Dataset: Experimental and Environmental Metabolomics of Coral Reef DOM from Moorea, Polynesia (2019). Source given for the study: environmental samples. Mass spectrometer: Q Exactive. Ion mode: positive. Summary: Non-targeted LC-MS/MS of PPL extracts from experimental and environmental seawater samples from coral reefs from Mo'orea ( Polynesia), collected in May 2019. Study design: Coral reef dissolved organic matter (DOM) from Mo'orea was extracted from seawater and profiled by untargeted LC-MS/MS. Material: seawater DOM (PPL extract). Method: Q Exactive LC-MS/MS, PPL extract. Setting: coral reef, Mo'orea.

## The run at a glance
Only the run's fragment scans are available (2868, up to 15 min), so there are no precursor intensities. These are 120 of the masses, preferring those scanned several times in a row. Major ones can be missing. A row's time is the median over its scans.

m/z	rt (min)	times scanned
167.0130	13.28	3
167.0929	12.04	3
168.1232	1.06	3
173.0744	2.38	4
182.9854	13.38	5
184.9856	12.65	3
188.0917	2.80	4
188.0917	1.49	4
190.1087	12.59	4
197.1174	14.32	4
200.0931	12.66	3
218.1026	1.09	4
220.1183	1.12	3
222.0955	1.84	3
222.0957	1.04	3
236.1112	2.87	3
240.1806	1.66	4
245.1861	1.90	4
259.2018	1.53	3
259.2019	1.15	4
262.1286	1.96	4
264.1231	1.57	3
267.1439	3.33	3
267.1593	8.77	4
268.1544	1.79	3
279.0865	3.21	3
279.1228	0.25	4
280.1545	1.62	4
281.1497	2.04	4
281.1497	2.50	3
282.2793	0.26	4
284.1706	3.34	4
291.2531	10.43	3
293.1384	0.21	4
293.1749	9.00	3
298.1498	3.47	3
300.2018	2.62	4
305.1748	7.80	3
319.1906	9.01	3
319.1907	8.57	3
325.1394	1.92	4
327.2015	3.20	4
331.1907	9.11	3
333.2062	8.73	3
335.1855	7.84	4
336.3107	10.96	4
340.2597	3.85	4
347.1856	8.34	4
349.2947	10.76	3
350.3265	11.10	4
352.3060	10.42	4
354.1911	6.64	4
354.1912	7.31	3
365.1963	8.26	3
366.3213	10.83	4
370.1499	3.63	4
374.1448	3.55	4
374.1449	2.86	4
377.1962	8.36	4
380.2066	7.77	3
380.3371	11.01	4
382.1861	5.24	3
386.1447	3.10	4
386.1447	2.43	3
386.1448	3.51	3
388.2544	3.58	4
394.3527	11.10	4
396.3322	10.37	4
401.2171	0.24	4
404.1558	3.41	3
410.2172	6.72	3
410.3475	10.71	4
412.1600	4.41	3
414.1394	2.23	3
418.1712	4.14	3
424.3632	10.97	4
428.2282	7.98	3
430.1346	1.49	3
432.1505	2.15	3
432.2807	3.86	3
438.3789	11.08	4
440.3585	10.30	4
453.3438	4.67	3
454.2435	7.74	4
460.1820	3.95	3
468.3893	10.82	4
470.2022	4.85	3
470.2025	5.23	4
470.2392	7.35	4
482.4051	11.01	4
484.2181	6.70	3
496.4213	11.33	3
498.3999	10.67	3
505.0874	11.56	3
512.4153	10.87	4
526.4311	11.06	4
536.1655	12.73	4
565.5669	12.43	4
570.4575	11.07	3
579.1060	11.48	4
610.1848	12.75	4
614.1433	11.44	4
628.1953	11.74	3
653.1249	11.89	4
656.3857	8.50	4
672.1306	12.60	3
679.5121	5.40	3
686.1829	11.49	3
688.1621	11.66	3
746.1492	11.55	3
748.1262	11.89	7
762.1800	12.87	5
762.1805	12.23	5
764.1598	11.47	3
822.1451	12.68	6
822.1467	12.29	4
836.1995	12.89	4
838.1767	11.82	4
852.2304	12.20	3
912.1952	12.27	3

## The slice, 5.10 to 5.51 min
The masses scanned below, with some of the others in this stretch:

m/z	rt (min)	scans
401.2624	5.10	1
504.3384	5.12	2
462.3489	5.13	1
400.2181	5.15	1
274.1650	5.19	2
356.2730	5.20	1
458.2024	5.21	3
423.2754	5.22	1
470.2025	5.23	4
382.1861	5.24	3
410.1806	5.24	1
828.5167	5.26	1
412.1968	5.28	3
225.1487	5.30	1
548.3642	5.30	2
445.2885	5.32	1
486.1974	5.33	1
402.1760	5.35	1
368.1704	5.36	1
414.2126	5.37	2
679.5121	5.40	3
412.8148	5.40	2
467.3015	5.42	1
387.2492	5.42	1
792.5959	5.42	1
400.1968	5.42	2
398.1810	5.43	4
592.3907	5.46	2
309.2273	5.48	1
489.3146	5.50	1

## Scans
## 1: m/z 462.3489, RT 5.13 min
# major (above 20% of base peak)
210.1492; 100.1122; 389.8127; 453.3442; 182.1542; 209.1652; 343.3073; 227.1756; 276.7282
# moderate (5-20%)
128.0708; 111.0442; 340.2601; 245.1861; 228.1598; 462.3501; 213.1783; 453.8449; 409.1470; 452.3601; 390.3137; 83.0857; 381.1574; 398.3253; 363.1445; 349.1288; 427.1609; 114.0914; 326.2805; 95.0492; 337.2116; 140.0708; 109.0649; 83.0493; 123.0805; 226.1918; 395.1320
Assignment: Small ions: 140.0708 C7H10NO2+, 128.0708 C6H10NO2+, 123.0805 C8H11O+, 114.0914 C6H12NO+, 111.0442 C6H7O2+, 109.0649 C7H9O+, 100.1122 C6H14N+, 95.0492 C6H7O+, 83.0857 C6H11+, 83.0493 C5H7O+. Formula: undetermined. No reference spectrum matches.

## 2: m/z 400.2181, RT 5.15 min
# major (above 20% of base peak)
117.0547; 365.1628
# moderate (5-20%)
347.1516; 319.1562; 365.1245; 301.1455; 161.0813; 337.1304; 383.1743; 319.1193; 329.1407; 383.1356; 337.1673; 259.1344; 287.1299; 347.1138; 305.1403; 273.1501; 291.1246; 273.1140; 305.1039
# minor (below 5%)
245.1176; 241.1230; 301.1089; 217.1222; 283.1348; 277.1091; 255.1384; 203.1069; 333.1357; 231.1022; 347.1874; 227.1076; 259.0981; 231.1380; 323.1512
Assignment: Tentatively COC(=O)COCCOCCOCCOCCOCCOCC(=O)OC or a related isomer (C16H30O10, [M+NH4]+).
Annotated peaks: 117.0547 C5H9O3+; 161.0813 C7H13O4+; 203.1069 C13H15O2+; 217.1222 C14H17O2+
Ranked candidates for C16H30O10 [M+NH4]+: COC(=O)COCCOCCOCCOCCOCCOCC(=O)OC: 0.07; O=C(O)CCOCCOCCOCCOCCOCCOCCC(=O)O: 0.07; none of these: 0.86

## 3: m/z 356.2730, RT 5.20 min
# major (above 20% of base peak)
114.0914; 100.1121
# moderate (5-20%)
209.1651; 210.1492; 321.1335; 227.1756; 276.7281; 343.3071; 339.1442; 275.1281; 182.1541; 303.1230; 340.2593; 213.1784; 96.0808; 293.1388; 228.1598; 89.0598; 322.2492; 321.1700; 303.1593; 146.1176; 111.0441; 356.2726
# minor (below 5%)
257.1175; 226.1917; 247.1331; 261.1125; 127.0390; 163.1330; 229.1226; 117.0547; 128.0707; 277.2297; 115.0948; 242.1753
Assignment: Small ions: 146.1176 C7H16NO2+, 114.0914 C6H12NO+, 111.0441 C6H7O2+, 100.1121 C6H14N+, 96.0808 C6H10N+, 89.0598 C4H9O2+. Formula: undetermined. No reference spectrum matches.

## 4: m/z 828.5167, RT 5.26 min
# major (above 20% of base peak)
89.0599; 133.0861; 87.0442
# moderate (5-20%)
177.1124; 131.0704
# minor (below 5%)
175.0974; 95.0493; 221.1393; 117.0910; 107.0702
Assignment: [M+NH4]+ of C36H74O19; best candidate, uncertain: OCCOCCOCCOCCOCCOCCOCCOCCOCCOCCOCCOCCOCCOCCOCCOCCOCCOCCO. Likely class: Organooxygen compounds.
Annotated peaks: 87.0442 C4H7O2+; 89.0599 C4H9O2+; 131.0704 C6H11O3+; 133.0861 C6H13O3+; 177.1124 C8H17O4+
Ranked candidates for C36H74O19 [M+NH4]+: OCCOCCOCCOCCOCCOCCOCCOCCOCCOCCOCCOCCOCCOCCOCCOCCOCCOCCO: 0.70; none of these: 0.30

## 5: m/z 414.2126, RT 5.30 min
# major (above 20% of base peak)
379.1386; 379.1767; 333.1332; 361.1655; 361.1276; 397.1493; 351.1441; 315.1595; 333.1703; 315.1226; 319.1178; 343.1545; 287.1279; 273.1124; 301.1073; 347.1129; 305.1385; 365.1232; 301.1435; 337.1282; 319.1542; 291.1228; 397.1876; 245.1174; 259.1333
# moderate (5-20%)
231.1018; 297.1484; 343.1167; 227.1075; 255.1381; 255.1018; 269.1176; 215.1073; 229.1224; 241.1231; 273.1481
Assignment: Likely formula C20H28O8 ([M+NH4]+, ion C20H32NO8+).
Annotated peaks: 215.1073 C14H15O2+; 227.1075 C15H15O2+; 255.1381 C17H19O2+; 269.1176 C17H17O3+; 273.1481 C17H21O3+; 287.1279 C17H19O4+; 297.1484 C19H21O3+; 301.1073 C17H17O5+; 301.1435 C18H21O4+; 305.1385 C17H21O5+; 315.1226 C18H19O5+; 315.1595 C19H23O4+; 319.1178 C17H19O6+; 319.1542 C18H23O5+; 333.1332 C18H21O6+; 333.1703 C19H25O5+; 337.1282 C17H21O7+; 343.1545 C20H23O5+; 351.1441 C18H23O7+; 361.1655 C20H25O6+ loss of 2 H2O + NH3; 379.1767 C20H27O7+ loss of H2O + NH3; 397.1876 C20H29O8+ loss of NH3

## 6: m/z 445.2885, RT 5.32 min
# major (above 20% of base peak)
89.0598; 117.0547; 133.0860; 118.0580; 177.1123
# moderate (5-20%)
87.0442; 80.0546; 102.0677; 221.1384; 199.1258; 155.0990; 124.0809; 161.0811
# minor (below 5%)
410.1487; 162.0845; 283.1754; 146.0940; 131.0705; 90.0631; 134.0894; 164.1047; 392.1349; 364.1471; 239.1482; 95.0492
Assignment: Small ions: 161.0811 C7H13O4+, 133.0860 C6H13O3+, 117.0547 C5H9O3+, 89.0598 C4H9O2+, 87.0442 C4H7O2+. Often a marker: 133.0860 (polyethylene glycol unit), 89.0598 (polyethylene glycol unit); isomers are possible. Formula: undetermined. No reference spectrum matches.

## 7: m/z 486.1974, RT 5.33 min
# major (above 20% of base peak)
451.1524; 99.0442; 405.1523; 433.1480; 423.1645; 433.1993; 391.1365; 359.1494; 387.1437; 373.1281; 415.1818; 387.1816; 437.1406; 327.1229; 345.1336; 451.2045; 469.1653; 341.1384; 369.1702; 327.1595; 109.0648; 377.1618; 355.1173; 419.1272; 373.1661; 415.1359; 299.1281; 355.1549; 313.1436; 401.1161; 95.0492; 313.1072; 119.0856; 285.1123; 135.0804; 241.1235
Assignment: Likely formula C22H28O11 ([M+NH4]+, ion C22H32NO11+).
Annotated peaks: 95.0492 C6H7O+; 99.0442 C5H7O2+; 109.0648 C7H9O+; 119.0856 C9H11+; 135.0804 C9H11O+; 241.1235 C16H17O2+; 313.1436 C19H21O4+; 327.1229 C19H19O5+; 327.1595 C20H23O4+; 341.1384 C20H21O5+; 345.1336 C19H21O6+; 355.1173 C20H19O6+; 355.1549 C21H23O5+; 359.1494 C20H23O6+; 373.1281 C20H21O7+; 373.1661 C21H25O6+; 387.1437 C21H23O7+; 423.1645 C21H27O9+ loss of CH5NO2; 433.1480 C22H25O9+ loss of 2 H2O + NH3

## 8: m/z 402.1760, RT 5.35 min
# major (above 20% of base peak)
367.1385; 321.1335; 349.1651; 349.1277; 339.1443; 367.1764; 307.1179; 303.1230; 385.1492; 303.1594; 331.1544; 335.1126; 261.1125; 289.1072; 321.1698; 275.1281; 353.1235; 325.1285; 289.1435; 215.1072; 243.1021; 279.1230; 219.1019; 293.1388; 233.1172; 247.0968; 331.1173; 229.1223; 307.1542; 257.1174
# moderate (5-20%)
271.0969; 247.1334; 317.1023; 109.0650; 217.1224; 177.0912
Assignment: Likely formula C18H24O9 ([M+NH4]+, ion C18H28NO9+).
Annotated peaks: 109.0650 C7H9O+; 177.0912 C11H13O2+; 215.1072 C14H15O2+; 217.1224 C14H17O2+ loss of C4H11NO7; 219.1019 C13H15O3+ loss of C5H13NO6; 229.1223 C15H17O2+; 233.1172 C14H17O3+ loss of C4H11NO6; 243.1021 C15H15O3+; 247.1334 C15H19O3+ loss of C3H9NO6; 257.1174 C16H17O3+; 261.1125 C15H17O4+; 271.0969 C16H15O4+; 275.1281 C16H19O4+; 279.1230 C15H19O5+ loss of C3H9NO4; 289.1072 C16H17O5+; 289.1435 C17H21O4+; 293.1388 C16H21O5+ loss of C2H7NO4; 303.1230 C17H19O5+; 307.1179 C16H19O6+; 307.1542 C17H23O5+ loss of CH5NO4; 317.1023 C17H17O6+; 321.1335 C17H21O6+; 325.1285 C16H21O7+ loss of C2H7NO2; 331.1173 C18H19O6+; 335.1126 C17H19O7+; 339.1443 C17H23O7+ loss of CH5NO2; 349.1277 C18H21O7+ loss of 2 H2O + NH3; 353.1235 C17H21O8+; 367.1385 C18H23O8+ loss of H2O + NH3; 385.1492 C18H25O9+ loss of NH3

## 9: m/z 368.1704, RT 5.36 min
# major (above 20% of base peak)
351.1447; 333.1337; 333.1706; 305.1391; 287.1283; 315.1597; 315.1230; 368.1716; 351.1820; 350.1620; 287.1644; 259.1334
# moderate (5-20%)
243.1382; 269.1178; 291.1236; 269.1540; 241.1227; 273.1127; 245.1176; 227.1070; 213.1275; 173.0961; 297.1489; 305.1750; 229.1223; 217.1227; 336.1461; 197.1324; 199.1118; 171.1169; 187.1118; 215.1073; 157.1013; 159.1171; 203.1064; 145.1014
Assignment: Likely formula C18H22O7 ([M+NH4]+, ion C18H26NO7+).
Annotated peaks: 145.1014 C11H13+; 157.1013 C12H13+; 159.1171 C12H15+; 171.1169 C13H15+ loss of C5H11NO7; 173.0961 C12H13O+ loss of C6H13NO6; 187.1118 C13H15O+ loss of C5H11NO6; 197.1324 C15H17+ loss of C3H9NO7; 199.1118 C14H15O+ loss of C4H11NO6; 203.1064 C13H15O2+ loss of C5H11NO5; 213.1275 C15H17O+ loss of C3H9NO6; 215.1073 C14H15O2+ loss of C4H11NO5; 217.1227 C14H17O2+ loss of C4H9NO5; 227.1070 C15H15O2+; 229.1223 C15H17O2+ loss of C3H9NO5; 241.1227 C16H17O2+; 243.1382 C16H19O2+ loss of C2H7NO5; 245.1176 C15H17O3+ loss of C3H9NO4; 259.1334 C16H19O3+ loss of C2H7NO4; 269.1178 C17H17O3+; 273.1127 C16H17O4+; 287.1283 C17H19O4+; 291.1236 C16H19O5+ loss of C2H7NO2; 305.1391 C17H21O5+ loss of CH5NO2; 315.1230 C18H19O5+ loss of 2 H2O + NH3; 333.1337 C18H21O6+ loss of H2O + NH3; 351.1447 C18H23O7+ loss of NH3; 368.1716 C18H26NO7+ (precursor)

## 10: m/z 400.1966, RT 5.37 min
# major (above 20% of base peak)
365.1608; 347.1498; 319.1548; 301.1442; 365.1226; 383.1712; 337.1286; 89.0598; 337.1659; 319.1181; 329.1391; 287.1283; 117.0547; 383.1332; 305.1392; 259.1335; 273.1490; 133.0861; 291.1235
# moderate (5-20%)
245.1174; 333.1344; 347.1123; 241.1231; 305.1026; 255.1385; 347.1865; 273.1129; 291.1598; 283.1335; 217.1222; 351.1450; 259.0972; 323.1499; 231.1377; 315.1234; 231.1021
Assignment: Likely formula C19H26O8 ([M+NH4]+, ion C19H30NO8+).
Annotated peaks: 89.0598 C4H9O2+; 117.0547 C5H9O3+; 133.0861 C6H13O3+; 217.1222 C14H17O2+ loss of C5H13NO6; 231.1377 C15H19O2+ loss of C4H11NO6; 241.1231 C16H17O2+; 255.1385 C17H19O2+; 259.1335 C16H19O3+; 273.1129 C16H17O4+; 273.1490 C17H21O3+; 283.1335 C18H19O3+; 287.1283 C17H19O4+; 291.1235 C16H19O5+; 291.1598 C17H23O4+ loss of C2H7NO4; 301.1442 C18H21O4+; 305.1026 C16H17O6+; 305.1392 C17H21O5+; 315.1234 C18H19O5+; 319.1181 C17H19O6+; 319.1548 C18H23O5+; 323.1499 C17H23O6+ loss of C2H7NO2; 329.1391 C19H21O5+; 333.1344 C18H21O6+; 337.1286 C17H21O7+; 337.1659 C18H25O6+ loss of CH5NO2; 347.1498 C19H23O6+ loss of 2 H2O + NH3; 351.1450 C18H23O7+; 365.1608 C19H25O7+ loss of H2O + NH3; 383.1712 C19H27O8+ loss of NH3

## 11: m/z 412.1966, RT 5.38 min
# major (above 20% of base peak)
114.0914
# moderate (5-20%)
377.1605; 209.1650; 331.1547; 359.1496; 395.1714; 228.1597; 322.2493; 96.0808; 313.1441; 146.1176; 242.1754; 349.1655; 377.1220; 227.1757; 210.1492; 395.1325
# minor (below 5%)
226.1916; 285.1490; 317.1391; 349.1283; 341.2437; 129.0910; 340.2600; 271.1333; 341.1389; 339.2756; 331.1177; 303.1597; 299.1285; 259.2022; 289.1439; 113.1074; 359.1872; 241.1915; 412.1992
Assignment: Composition C20H30NO8+; not identified further.
Annotated peaks: 129.0910 C7H13O2+; 210.1492 C12H20NO2+; 228.1597 C12H22NO3+ loss of C8H8O5; 242.1754 C13H24NO3+ loss of C7H6O5; 271.1333 C17H19O3+; 285.1490 C18H21O3+; 313.1441 C19H21O4+; 317.1391 C18H21O5+; 331.1547 C19H23O5+; 341.1389 C20H21O5+; 349.1283 C18H21O7+; 349.1655 C19H25O6+ loss of CH5NO2; 359.1496 C20H23O6+ loss of 2 H2O + NH3; 377.1605 C20H25O7+ loss of H2O + NH3; 395.1714 C20H27O8+ loss of NH3; 412.1992 C20H30NO8+ (precursor)

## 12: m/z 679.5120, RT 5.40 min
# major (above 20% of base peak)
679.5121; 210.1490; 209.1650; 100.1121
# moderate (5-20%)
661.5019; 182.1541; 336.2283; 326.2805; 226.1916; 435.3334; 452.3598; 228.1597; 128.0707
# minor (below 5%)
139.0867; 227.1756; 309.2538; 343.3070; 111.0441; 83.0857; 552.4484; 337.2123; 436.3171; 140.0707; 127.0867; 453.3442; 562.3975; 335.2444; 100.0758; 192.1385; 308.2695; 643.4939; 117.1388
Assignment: Tentatively O=C1CCCCC(=O)NCCCCCCNC(=O)CCCCC(=O)NCCCCCCNC(=O)CCCCC(=O)NCCCCCCN1 or a related isomer (C36H66N6O6, [M+H]+).
Annotated peaks: 83.0857 C6H11+; 100.1121 C6H14N+; 111.0441 C6H7O2+; 127.0867 C6H11N2O+; 128.0707 C6H10NO2+; 139.0867 C7H11N2O+; 140.0707 C7H10NO2+; 182.1541 C11H20NO+; 209.1650 C12H21N2O+; 210.1490 C12H20NO2+; 226.1916 C12H24N3O+; 227.1756 C12H23N2O2+; 228.1597 C12H22NO3+; 309.2538 C18H33N2O2+; 326.2805 C18H36N3O2+; 336.2283 C18H30N3O3+; 337.2123 C18H29N2O4+; 343.3070 C18H39N4O2+; 435.3334 C24H43N4O3+; 436.3171 C24H42N3O4+; 452.3598 C24H46N5O3+; 453.3442 C24H45N4O4+; 552.4484 C30H58N5O4+ loss of C6H9NO2; 661.5019 C36H65N6O5+ loss of H2O; 679.5121 C36H67N6O6+ (precursor)
Ranked candidates for C36H66N6O6 [M+H]+: O=C1CCCCC(=O)NCCCCCCNC(=O)CCCCC(=O)NCCCCCCNC(=O)CCCCC(=O)NCCCCCCN1: 0.35; none of these: 0.65

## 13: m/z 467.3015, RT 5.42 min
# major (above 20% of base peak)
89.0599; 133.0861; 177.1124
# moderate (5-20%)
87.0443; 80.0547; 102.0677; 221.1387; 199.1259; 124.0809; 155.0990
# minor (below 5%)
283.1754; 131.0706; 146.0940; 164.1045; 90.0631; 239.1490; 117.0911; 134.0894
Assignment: Small ions: 133.0861 C6H13O3+, 89.0599 C4H9O2+, 87.0443 C4H7O2+. Often a marker: 133.0861 (polyethylene glycol unit), 89.0599 (polyethylene glycol unit); isomers are possible. Formula candidates: C26H43O7+, score 0.19. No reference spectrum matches.

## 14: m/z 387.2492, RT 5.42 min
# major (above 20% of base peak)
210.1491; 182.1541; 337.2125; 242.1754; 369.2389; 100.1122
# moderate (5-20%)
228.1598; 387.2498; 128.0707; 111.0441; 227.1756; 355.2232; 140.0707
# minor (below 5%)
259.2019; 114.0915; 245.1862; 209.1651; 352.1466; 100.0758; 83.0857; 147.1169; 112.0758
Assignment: Likely formula C19H34N2O6 ([M+H]+, ion C19H35N2O6+).
Annotated peaks: 100.1122 C6H14N+; 111.0441 C6H7O2+; 114.0915 C6H12NO+; 128.0707 C6H10NO2+; 140.0707 C7H10NO2+; 182.1541 C11H20NO+; 210.1491 C12H20NO2+ loss of C7H15NO4; 227.1756 C12H23N2O2+ loss of C7H12O4; 228.1598 C12H22NO3+ loss of C7H13NO3; 242.1754 C13H24NO3+ loss of C6H11NO3; 259.2019 C13H27N2O3+ loss of C6H8O3; 337.2125 C18H29N2O4+; 355.2232 C18H31N2O5+ loss of CH4O; 369.2389 C19H33N2O5+ loss of H2O; 387.2498 C19H35N2O6+ (precursor)

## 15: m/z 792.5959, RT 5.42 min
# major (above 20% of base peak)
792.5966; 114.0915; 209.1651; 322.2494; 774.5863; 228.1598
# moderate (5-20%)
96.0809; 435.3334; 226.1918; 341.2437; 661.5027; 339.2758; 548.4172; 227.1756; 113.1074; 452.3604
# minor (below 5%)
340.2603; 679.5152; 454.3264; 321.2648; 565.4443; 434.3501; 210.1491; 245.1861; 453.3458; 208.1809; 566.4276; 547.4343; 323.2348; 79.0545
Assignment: Losses from the precursor: H2O to 774.5863. Small ions: 114.0915 C6H12NO+, 113.1074 C6H13N2+, 96.0809 C6H10N+. Formula: undetermined. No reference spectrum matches.

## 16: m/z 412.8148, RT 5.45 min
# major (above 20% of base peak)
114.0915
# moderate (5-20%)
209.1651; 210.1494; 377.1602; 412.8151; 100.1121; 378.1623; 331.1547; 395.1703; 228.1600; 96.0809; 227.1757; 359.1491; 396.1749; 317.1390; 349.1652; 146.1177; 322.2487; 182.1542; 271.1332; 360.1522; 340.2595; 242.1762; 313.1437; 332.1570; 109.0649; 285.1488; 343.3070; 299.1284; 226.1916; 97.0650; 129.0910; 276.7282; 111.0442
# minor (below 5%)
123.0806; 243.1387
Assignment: Small ions: 146.1177 C7H16NO2+, 129.0910 C7H13O2+, 114.0915 C6H12NO+, 111.0442 C6H7O2+, 109.0649 C7H9O+, 100.1121 C6H14N+, 97.0650 C6H9O+, 96.0809 C6H10N+. Formula: undetermined. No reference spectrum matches.

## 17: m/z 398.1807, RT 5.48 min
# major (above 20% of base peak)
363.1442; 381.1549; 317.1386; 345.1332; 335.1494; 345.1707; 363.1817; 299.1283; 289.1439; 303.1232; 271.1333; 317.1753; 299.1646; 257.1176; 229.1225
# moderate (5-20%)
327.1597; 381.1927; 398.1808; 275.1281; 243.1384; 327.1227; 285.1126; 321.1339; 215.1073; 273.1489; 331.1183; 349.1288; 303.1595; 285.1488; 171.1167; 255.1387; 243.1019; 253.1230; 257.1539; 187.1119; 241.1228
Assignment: Likely formula C19H24O8 ([M+NH4]+, ion C19H28NO8+).
Annotated peaks: 171.1167 C13H15+; 187.1119 C13H15O+; 215.1073 C14H15O2+ loss of C5H13NO6; 229.1225 C15H17O2+ loss of C4H11NO6; 241.1228 C16H17O2+; 243.1384 C16H19O2+ loss of C3H9NO6; 253.1230 C17H17O2+; 255.1387 C17H19O2+; 257.1176 C16H17O3+; 257.1539 C17H21O2+ loss of C2H7NO6; 271.1333 C17H19O3+; 273.1489 C17H21O3+ loss of C2H7NO5; 275.1281 C16H19O4+ loss of C3H9NO4; 285.1126 C17H17O4+; 285.1488 C18H21O3+; 289.1439 C17H21O4+ loss of C2H7NO4; 299.1283 C18H19O4+; 303.1232 C17H19O5+; 303.1595 C18H23O4+ loss of CH5NO4; 317.1386 C18H21O5+; 321.1339 C17H21O6+ loss of C2H7NO2; 327.1227 C19H19O5+; 331.1183 C18H19O6+; 335.1494 C18H23O6+ loss of CH5NO2; 345.1332 C19H21O6+ loss of 2 H2O + NH3; 349.1288 C18H21O7+; 363.1442 C19H23O7+ loss of H2O + NH3; 381.1549 C19H25O8+ loss of NH3; 398.1808 C19H28NO8+ (precursor)

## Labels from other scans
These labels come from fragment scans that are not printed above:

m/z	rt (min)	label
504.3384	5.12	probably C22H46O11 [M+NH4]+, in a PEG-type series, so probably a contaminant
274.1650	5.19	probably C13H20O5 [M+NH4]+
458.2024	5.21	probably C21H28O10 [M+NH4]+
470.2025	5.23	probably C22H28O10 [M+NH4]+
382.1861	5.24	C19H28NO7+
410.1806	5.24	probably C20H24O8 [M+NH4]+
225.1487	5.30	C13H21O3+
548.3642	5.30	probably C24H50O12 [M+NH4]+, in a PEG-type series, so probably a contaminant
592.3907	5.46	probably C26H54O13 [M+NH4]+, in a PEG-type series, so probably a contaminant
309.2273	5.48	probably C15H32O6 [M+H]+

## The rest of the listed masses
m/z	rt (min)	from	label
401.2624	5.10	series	probably a PEG-type polymer or detergent, one of a series with steps of C2H4O
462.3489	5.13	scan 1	unknown
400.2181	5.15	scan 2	tentatively COC(=O)COCCOCCOCCOCCOCCOCC(=O)OC or an isomer, C16H30O10 [M+NH4]+, usually a lab contaminant
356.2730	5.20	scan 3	unknown
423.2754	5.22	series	probably a PEG-type polymer or detergent, one of a series with steps of C2H4O
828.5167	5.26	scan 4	tentatively OCCOCCOCCOCCOCCOCCOCCOCCOCCOCCOCCOCCOCCOCCOCCOCCOCCOCCO, C36H74O19 [M+NH4]+, usually a lab contaminant
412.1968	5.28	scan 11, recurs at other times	C20H30NO8+ (perhaps background, or a peak's tail)
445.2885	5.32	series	probably a PEG-type polymer or detergent, one of a series with steps of C2H4O
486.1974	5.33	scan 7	probably C22H28O11 [M+NH4]+
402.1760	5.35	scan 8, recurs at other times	probably C18H24O9 [M+NH4]+ (perhaps background, or a peak's tail)
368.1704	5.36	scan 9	probably C18H22O7 [M+NH4]+
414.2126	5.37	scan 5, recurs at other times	probably C20H28O8 [M+NH4]+ (perhaps background, or a peak's tail)
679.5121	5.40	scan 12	tentatively O=C1CCCCC(=O)NCCCCCCNC(=O)CCCCC(=O)NCCCCCCNC(=O)CCCCC(=O)NCCCCCCN1 or an isomer, C36H66N6O6 [M+H]+, usually a lab contaminant
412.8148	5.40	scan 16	unknown
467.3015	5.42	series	probably a PEG-type polymer or detergent, one of a series with steps of C2H4O
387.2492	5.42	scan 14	probably C19H34N2O6 [M+H]+
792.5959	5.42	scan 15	unknown
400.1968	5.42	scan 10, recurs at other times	probably C19H26O8 [M+NH4]+ (perhaps background, or a peak's tail)
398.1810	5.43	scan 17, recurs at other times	probably C19H24O8 [M+NH4]+ (perhaps background, or a peak's tail)
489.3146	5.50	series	probably a PEG-type polymer or detergent, one of a series with steps of C2H4O